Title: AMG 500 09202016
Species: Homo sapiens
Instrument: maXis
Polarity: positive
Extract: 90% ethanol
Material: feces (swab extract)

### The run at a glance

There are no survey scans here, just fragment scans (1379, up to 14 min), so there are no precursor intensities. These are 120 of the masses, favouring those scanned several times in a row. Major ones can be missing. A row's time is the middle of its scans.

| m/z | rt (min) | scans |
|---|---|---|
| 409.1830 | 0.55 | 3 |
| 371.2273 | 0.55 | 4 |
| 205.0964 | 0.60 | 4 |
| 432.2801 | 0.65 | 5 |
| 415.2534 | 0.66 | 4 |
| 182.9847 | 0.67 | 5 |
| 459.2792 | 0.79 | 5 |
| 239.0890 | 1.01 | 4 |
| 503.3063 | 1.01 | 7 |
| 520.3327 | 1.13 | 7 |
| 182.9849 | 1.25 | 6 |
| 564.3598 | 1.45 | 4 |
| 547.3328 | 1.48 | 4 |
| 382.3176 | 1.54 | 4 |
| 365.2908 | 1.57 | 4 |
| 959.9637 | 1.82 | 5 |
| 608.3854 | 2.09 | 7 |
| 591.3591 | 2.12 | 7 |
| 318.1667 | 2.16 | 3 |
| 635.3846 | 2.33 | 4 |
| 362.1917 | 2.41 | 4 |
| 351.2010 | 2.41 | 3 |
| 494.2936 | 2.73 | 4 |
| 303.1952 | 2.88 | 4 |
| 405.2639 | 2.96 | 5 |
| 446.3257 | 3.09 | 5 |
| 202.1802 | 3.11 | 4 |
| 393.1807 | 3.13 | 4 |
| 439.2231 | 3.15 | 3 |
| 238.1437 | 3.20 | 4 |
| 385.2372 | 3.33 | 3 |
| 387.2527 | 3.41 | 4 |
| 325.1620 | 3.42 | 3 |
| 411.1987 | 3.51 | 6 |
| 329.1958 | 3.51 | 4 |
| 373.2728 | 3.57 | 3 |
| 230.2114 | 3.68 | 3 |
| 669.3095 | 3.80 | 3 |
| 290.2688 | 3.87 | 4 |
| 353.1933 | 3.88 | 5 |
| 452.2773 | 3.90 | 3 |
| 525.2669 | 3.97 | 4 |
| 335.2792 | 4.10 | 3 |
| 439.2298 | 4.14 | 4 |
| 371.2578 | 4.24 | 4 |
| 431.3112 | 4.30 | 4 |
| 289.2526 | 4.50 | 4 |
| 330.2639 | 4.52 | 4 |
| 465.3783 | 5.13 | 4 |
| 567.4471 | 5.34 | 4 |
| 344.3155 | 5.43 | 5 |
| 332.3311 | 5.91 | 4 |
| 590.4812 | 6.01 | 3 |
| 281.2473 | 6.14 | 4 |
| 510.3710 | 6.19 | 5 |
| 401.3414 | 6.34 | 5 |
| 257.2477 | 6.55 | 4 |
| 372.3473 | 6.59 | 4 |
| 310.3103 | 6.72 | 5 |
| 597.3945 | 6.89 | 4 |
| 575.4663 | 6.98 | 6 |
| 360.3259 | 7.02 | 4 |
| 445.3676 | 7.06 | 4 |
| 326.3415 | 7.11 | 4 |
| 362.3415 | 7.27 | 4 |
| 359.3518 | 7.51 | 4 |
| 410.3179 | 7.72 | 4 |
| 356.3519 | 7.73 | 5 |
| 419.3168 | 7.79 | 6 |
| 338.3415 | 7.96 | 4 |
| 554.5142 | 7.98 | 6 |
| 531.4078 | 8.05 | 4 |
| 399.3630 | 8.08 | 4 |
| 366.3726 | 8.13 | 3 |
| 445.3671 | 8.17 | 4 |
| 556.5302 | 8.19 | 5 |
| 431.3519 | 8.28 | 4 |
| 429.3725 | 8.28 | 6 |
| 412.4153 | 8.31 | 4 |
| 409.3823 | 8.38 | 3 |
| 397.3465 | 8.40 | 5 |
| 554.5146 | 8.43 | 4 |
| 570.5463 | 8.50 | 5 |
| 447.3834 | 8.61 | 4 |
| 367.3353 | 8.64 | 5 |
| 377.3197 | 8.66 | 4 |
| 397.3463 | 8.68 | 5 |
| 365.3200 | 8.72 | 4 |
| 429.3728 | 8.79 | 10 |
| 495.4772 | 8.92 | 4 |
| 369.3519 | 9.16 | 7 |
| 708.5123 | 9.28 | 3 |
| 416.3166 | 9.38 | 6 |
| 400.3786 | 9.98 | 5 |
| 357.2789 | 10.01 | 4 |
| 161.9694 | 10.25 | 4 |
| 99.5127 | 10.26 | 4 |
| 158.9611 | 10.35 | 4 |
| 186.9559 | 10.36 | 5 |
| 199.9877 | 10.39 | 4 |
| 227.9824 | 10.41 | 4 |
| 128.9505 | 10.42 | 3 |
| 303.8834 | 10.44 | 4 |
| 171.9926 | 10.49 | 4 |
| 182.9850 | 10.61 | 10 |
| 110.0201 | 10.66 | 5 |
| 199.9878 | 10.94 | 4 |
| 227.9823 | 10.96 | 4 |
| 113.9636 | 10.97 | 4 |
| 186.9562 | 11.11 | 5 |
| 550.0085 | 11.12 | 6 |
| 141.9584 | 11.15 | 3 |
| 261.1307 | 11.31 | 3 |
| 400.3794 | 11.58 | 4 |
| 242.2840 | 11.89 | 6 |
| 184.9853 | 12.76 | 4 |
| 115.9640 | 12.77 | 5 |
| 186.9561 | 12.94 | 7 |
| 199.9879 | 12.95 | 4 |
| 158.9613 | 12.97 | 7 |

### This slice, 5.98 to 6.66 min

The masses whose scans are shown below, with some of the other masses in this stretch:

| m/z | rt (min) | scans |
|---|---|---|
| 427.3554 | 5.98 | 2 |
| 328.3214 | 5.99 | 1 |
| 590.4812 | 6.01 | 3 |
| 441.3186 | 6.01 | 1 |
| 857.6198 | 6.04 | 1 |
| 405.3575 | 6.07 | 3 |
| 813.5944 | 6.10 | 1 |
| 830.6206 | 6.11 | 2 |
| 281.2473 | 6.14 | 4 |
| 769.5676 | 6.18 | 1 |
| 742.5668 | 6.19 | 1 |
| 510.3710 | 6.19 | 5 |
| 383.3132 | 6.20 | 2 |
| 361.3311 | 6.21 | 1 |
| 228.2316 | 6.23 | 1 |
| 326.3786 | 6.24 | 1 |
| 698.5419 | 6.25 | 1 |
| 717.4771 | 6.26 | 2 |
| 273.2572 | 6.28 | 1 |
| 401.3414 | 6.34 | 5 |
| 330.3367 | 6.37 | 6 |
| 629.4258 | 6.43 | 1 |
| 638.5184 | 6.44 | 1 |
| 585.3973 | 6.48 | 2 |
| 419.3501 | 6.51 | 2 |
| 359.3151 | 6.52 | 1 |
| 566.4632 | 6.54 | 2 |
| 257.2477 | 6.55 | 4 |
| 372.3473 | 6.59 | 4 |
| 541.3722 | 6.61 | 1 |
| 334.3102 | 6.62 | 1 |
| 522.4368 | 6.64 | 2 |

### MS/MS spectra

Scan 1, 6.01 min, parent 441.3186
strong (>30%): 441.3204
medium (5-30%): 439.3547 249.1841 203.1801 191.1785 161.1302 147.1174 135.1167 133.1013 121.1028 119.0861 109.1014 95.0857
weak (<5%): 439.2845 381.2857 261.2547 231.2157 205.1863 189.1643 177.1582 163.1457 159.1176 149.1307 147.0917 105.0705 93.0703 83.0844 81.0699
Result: Precursor loses C6H12O6 to 261.2547. Fragments with one fitting formula: 147.0917 C9H11N2+, 135.1167 C10H15+, 133.1013 C10H13+, 119.0861 C9H11+, 109.1014 C8H13+, 95.0857 C7H11+, 93.0703 C7H9+, 81.0699 C6H9+.

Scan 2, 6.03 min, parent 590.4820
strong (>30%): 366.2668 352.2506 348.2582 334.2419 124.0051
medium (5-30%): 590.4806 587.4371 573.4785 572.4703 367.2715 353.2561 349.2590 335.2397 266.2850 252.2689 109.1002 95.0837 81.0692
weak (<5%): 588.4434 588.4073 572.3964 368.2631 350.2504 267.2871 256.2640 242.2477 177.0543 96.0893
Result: C33H68NO5S+; most likely C33H67NO5S as [M+H]+. No structure assigned. Confidence 0.96.
Structure candidates for C33H67NO5S [M+H]+, most likely first:
- 2-(hexadecanoylamino)-3-hydroxyheptadecane-1-sulfonic acid, CCCCCCCCCCCCCCCC(=O)NC(CS(=O)(=O)O)C(O)CCCCCCCCCCCCCC 18%
- other 82%
Annotated peaks:
- 81.0692 C6H9+
- 109.1002 C8H13+
- 252.2689 C17H34N+
- 256.2640 C16H34NO+
- 266.2850 C18H36N+
- 334.2419 C17H36NO3S+
- 352.2506 C17H38NO4S+
- 366.2668 C18H40NO4S+
- 572.4703 C33H66NO4S+
- 590.4806 C33H68NO5S+ (precursor)

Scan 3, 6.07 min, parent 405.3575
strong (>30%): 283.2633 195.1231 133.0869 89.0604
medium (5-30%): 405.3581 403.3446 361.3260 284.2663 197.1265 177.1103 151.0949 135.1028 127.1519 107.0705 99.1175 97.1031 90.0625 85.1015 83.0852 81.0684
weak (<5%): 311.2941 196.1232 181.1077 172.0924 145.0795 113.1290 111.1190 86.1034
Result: C23H49O5+; most likely C23H48O5 as [M+H]+. No structure assigned. A better scan would help confirm this. Confidence 0.77.
Structure candidates for C23H48O5 [M+H]+, most likely first:
- 2-[2-[2-(2-pentadecoxyethoxy)ethoxy]ethoxy]ethanol, CCCCCCCCCCCCCCCOCCOCCOCCOCCO 39%
- other 61%
Annotated peaks:
- 83.0852 C6H11+
- 85.1015 C6H13+
- 99.1175 C7H15+
- 107.0705 C4H11O3+
- 181.1077 C7H17O5+
- 195.1231 C8H19O5+
- 311.2941 C20H39O2+
- 405.3581 C23H49O5+ (precursor)

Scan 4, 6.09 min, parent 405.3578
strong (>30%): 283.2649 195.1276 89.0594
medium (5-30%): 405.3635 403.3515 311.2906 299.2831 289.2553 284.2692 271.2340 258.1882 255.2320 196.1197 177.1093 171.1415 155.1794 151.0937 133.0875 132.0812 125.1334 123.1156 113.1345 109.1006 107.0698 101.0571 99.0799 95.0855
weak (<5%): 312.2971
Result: The ion is C23H49O5+. A better scan would help confirm this. Much of the strong signal is not assigned to this ion.

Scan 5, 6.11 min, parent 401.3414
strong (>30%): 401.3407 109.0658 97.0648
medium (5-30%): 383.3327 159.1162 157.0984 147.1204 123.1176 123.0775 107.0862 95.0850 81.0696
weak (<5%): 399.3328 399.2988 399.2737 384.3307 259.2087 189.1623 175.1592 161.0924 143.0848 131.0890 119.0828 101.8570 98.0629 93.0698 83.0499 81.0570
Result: The ion is C27H45O2+.

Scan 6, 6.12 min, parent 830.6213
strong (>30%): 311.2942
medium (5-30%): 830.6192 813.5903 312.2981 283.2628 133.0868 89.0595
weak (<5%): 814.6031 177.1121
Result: [M+NH4]+ of C42H84O14; probably CCCCCCCCCCCCCCCCCC(=O)OCCOCCOCCOCCOCCOCCOCCOCCOCCOCCOCCOCCO or a near isomer. Confidence 0.71. Class: Fatty Acyls.
Annotated peaks:
- 89.0595 C4H9O2+
- 133.0868 C6H13O3+
- 177.1121 C8H17O4+
- 283.2628 C18H35O2+
- 311.2942 C20H39O2+
- 813.5903 C42H85O14+
- 830.6192 C42H88NO14+ (precursor)

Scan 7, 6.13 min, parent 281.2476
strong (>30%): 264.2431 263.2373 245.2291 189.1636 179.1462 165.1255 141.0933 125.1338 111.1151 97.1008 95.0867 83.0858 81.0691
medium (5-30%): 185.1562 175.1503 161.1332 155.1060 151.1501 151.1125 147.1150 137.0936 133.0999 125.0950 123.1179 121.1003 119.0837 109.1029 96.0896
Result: The ion is C18H33O2+. A better scan would help confirm this.

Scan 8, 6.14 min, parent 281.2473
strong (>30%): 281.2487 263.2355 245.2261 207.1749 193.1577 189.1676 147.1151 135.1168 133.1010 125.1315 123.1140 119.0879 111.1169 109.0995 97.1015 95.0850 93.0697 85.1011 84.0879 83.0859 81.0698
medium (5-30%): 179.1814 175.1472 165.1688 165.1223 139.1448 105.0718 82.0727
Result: The ion is C18H33O2+. Confidence 1.00.
Annotated peaks:
- 81.0698 C6H9+
- 83.0859 C6H11+
- 85.1011 C6H13+
- 93.0697 C7H9+
- 95.0850 C7H11+
- 97.1015 C7H13+
- 111.1169 C8H15+
- 125.1315 C9H17+
- 133.1010 C10H13+
- 135.1168 C10H15+
- 193.1577 C13H21O+
- 207.1749 C14H23O+
- 245.2261 C18H29+
- 281.2487 C18H33O2+ (precursor)

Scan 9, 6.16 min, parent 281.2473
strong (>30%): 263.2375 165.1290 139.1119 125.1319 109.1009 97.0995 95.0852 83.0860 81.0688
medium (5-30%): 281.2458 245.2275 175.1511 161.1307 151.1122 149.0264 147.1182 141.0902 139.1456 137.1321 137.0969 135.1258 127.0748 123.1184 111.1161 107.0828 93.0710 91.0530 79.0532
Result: The ion is C18H33O2+. Confidence 1.00.
Annotated peaks:
- 79.0532 C6H7+
- 83.0860 C6H11+
- 95.0852 C7H11+
- 109.1009 C8H13+
- 111.1161 C8H15+
- 125.1319 C9H17+
- 127.0748 C7H11O2+
- 137.0969 C9H13O+
- 137.1321 C10H17+
- 139.1119 C9H15O+
- 141.0902 C8H13O2+
- 151.1122 C10H15O+
- 263.2375 C18H31O+

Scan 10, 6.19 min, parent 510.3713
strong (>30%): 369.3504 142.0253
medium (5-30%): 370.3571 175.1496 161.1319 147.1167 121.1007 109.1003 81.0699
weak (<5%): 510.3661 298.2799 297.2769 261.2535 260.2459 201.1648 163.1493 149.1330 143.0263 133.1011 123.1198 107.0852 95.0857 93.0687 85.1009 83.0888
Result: The ion is C29H53NO4P+.

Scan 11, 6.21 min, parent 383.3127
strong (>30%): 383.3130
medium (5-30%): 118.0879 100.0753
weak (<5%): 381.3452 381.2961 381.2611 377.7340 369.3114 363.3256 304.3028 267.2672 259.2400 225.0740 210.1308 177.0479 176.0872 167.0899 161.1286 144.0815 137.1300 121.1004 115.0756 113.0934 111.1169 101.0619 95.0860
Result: The ion is C21H44NaO4+. Another ion of the same compound would help confirm this.

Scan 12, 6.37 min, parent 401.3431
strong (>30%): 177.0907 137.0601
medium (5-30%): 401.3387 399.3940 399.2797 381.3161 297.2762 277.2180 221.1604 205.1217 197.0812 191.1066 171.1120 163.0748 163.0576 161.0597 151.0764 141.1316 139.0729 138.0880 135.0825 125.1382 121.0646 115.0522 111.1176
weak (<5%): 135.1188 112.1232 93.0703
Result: Fragments with one fitting formula: 137.0601 C8H9O2+, 121.0646 C8H9O+.

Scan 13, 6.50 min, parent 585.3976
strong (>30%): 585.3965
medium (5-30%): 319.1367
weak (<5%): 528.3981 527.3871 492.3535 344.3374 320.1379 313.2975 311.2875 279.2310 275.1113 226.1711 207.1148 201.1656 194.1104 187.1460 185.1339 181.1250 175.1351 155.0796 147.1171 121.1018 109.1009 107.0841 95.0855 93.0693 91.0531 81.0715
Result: Tentative composition C30H58NaO9+. Confidence 0.53.
Annotated peaks:
- 93.0693 C7H9+
- 95.0855 C7H11+
- 109.1009 C8H13+
- 121.1018 C9H13+
- 147.1171 C11H15+
- 279.2310 C18H31O2+
- 319.1367 C12H24NaO8+
- 585.3965 C30H58NaO9+ (precursor)

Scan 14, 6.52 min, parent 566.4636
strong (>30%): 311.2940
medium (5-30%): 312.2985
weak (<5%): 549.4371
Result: [M+NH4]+ of C30H60O8; probably CCCCCCCCCCCCCCCCCC(=O)OCCOCCOCCOCCOCCOCCO or a near isomer. Confidence 0.72.
Annotated peaks:
- 311.2940 C20H39O2+

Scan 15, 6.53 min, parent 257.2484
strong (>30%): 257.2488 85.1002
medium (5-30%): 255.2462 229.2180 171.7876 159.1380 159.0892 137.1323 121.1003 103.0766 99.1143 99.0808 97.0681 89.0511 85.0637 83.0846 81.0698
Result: The ion is C16H33O2+. Confidence 0.97. Class: Fatty Acyls. A better scan would help confirm this.
Structure candidates for C16H32O2 [M+H]+, most likely first:
- Methyl pentadecanoate, CCCCCCCCCCCCCCC(=O)OC 31%
- Palmitic acid, CCCCCCCCCCCCCCCC(=O)O 5%
- Ethyl myristate, CCCCCCCCCCCCCC(=O)OCC 3%
- other 61%
Annotated peaks:
- 81.0698 C6H9+
- 83.0846 C6H11+
- 85.1002 C6H13+
- 99.0808 C6H11O+
- 121.1003 C9H13+
- 137.1323 C10H17+
- 159.1380 C9H19O2+

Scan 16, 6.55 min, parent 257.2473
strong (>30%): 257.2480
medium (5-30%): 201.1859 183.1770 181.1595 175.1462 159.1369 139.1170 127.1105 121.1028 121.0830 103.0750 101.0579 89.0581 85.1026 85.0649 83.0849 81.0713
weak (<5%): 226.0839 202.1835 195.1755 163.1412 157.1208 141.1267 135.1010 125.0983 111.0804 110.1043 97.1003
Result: C16H33O2+; most likely C16H32O2 as [M+H]+. No structure assigned.

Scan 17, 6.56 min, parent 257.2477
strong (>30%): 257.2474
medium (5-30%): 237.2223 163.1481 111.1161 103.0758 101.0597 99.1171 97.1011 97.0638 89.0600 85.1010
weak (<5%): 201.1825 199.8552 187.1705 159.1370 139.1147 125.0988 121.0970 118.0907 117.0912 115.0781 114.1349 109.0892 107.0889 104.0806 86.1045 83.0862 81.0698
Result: The ion is C16H33O2+. Confidence 0.99.
Structure candidates for C16H32O2 [M+H]+, most likely first:
- Methyl pentadecanoate, CCCCCCCCCCCCCCC(=O)OC 34%
- Palmitic acid, CCCCCCCCCCCCCCCC(=O)O 6%
- Ethyl myristate, CCCCCCCCCCCCCC(=O)OCC 4%
- other 56%
Annotated peaks:
- 81.0698 C6H9+
- 83.0862 C6H11+
- 85.1010 C6H13+
- 97.0638 C6H9O+
- 97.1011 C7H13+
- 99.1171 C7H15+
- 101.0597 C5H9O2+
- 103.0758 C5H11O2+
- 111.1161 C8H15+
- 117.0912 C6H13O2+
- 159.1370 C9H19O2+
- 257.2474 C16H33O2+ (precursor)

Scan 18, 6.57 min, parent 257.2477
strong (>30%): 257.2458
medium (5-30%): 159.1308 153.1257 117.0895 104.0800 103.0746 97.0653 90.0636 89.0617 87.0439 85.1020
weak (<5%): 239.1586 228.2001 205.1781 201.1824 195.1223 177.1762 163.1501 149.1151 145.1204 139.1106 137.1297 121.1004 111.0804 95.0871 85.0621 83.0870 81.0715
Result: Fragments with one fitting formula: 87.0439 C4H7O2+.

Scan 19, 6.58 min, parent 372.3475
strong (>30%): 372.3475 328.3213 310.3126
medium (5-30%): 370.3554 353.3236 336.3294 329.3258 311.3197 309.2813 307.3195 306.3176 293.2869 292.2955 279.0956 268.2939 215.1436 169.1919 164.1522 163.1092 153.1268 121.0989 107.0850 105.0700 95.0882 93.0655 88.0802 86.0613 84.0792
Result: Tentative composition C22H46NO3+.

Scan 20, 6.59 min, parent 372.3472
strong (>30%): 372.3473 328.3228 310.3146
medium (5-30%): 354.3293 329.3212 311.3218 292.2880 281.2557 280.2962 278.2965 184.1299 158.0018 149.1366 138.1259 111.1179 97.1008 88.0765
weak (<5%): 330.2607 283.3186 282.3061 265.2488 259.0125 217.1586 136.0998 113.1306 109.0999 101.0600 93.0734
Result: Tentative composition C22H46NO3+. A better scan would help confirm this.

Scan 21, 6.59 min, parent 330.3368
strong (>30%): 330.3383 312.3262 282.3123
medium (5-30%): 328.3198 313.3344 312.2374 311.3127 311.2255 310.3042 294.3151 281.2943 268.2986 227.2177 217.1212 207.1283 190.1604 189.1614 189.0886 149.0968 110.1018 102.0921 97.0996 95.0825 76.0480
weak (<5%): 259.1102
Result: The ion is C20H44NO2+.

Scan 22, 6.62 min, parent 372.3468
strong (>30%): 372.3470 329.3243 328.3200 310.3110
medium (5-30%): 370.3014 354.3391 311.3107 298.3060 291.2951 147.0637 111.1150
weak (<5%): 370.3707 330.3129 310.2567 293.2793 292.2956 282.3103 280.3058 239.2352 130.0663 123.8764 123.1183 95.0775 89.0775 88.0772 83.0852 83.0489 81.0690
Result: Tentative composition C22H46NO3+. A better scan would help confirm this. Confidence 0.89.
Annotated peaks:
- 81.0690 C6H9+
- 83.0489 C5H7O+
- 83.0852 C6H11+
- 310.3110 C20H40NO+
- 328.3200 C20H42NO2+
- 372.3470 C22H46NO3+ (precursor)

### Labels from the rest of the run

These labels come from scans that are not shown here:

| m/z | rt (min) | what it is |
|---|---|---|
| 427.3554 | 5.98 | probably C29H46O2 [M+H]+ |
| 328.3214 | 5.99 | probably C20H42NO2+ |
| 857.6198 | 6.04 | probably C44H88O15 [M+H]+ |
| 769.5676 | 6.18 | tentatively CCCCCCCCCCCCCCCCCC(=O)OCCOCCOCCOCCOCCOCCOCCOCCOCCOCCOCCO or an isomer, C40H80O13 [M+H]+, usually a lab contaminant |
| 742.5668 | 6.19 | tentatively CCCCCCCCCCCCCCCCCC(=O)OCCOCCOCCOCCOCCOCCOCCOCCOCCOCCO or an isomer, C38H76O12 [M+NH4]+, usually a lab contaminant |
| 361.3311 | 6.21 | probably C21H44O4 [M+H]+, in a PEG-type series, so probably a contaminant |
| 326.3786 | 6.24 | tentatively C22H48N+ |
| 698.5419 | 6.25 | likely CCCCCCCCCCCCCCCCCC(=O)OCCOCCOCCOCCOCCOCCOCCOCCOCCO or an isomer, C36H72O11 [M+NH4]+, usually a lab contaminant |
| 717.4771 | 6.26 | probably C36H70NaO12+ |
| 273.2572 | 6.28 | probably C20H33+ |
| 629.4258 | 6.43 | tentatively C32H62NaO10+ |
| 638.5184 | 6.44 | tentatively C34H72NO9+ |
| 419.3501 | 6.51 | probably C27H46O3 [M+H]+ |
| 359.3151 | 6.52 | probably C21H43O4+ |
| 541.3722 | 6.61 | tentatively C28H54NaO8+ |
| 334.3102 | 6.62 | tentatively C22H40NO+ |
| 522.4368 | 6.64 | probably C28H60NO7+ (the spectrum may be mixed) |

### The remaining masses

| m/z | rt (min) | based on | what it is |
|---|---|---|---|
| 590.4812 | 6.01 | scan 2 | probably C33H67NO5S [M+H]+ |
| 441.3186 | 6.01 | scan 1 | no label |
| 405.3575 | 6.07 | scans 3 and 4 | probably C23H48O5 [M+H]+, in a PEG-type series, so probably a contaminant |
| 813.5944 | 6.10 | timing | probably [M+H]+ of the molecule that gives 830.6206 (C42H84O14), usually a lab contaminant |
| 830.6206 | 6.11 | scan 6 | likely CCCCCCCCCCCCCCCCCC(=O)OCCOCCOCCOCCOCCOCCOCCOCCOCCOCCOCCOCCO or an isomer, C42H84O14 [M+NH4]+, usually a lab contaminant |
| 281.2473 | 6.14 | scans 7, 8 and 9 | probably C18H33O2+ |
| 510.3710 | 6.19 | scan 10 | probably C29H53NO4P+ |
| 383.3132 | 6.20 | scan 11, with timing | probably [M+Na]+ of the molecule that gives 361.3311 (C21H44O4), in a PEG-type series, so probably a contaminant |
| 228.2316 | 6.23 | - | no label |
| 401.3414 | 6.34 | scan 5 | probably C27H45O2+ |
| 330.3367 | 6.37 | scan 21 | probably C20H44NO2+ |
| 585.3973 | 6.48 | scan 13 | tentatively C30H58NaO9+ |
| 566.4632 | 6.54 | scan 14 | likely CCCCCCCCCCCCCCCCCC(=O)OCCOCCOCCOCCOCCOCCO or an isomer, C30H60O8 [M+NH4]+, usually a lab contaminant |
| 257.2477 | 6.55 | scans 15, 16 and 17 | probably C16H32O2 [M+H]+ |
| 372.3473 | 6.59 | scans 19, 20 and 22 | tentatively C22H46NO3+ |

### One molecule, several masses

- At 6.11 min, 2 masses probably come from one molecule, likely CCCCCCCCCCCCCCCCCC(=O)OCCOCCOCCOCCOCCOCCOCCOCCOCCOCCOCCOCCO or an isomer (C42H84O14), usually a lab contaminant: 830.6206 [M+NH4]+ and 813.5944 [M+H]+.
- At 6.21 min, 2 masses probably come from one molecule, C21H44O4, in a PEG-type series, so probably a contaminant: 361.3311 [M+H]+ and 383.3132 [M+Na]+.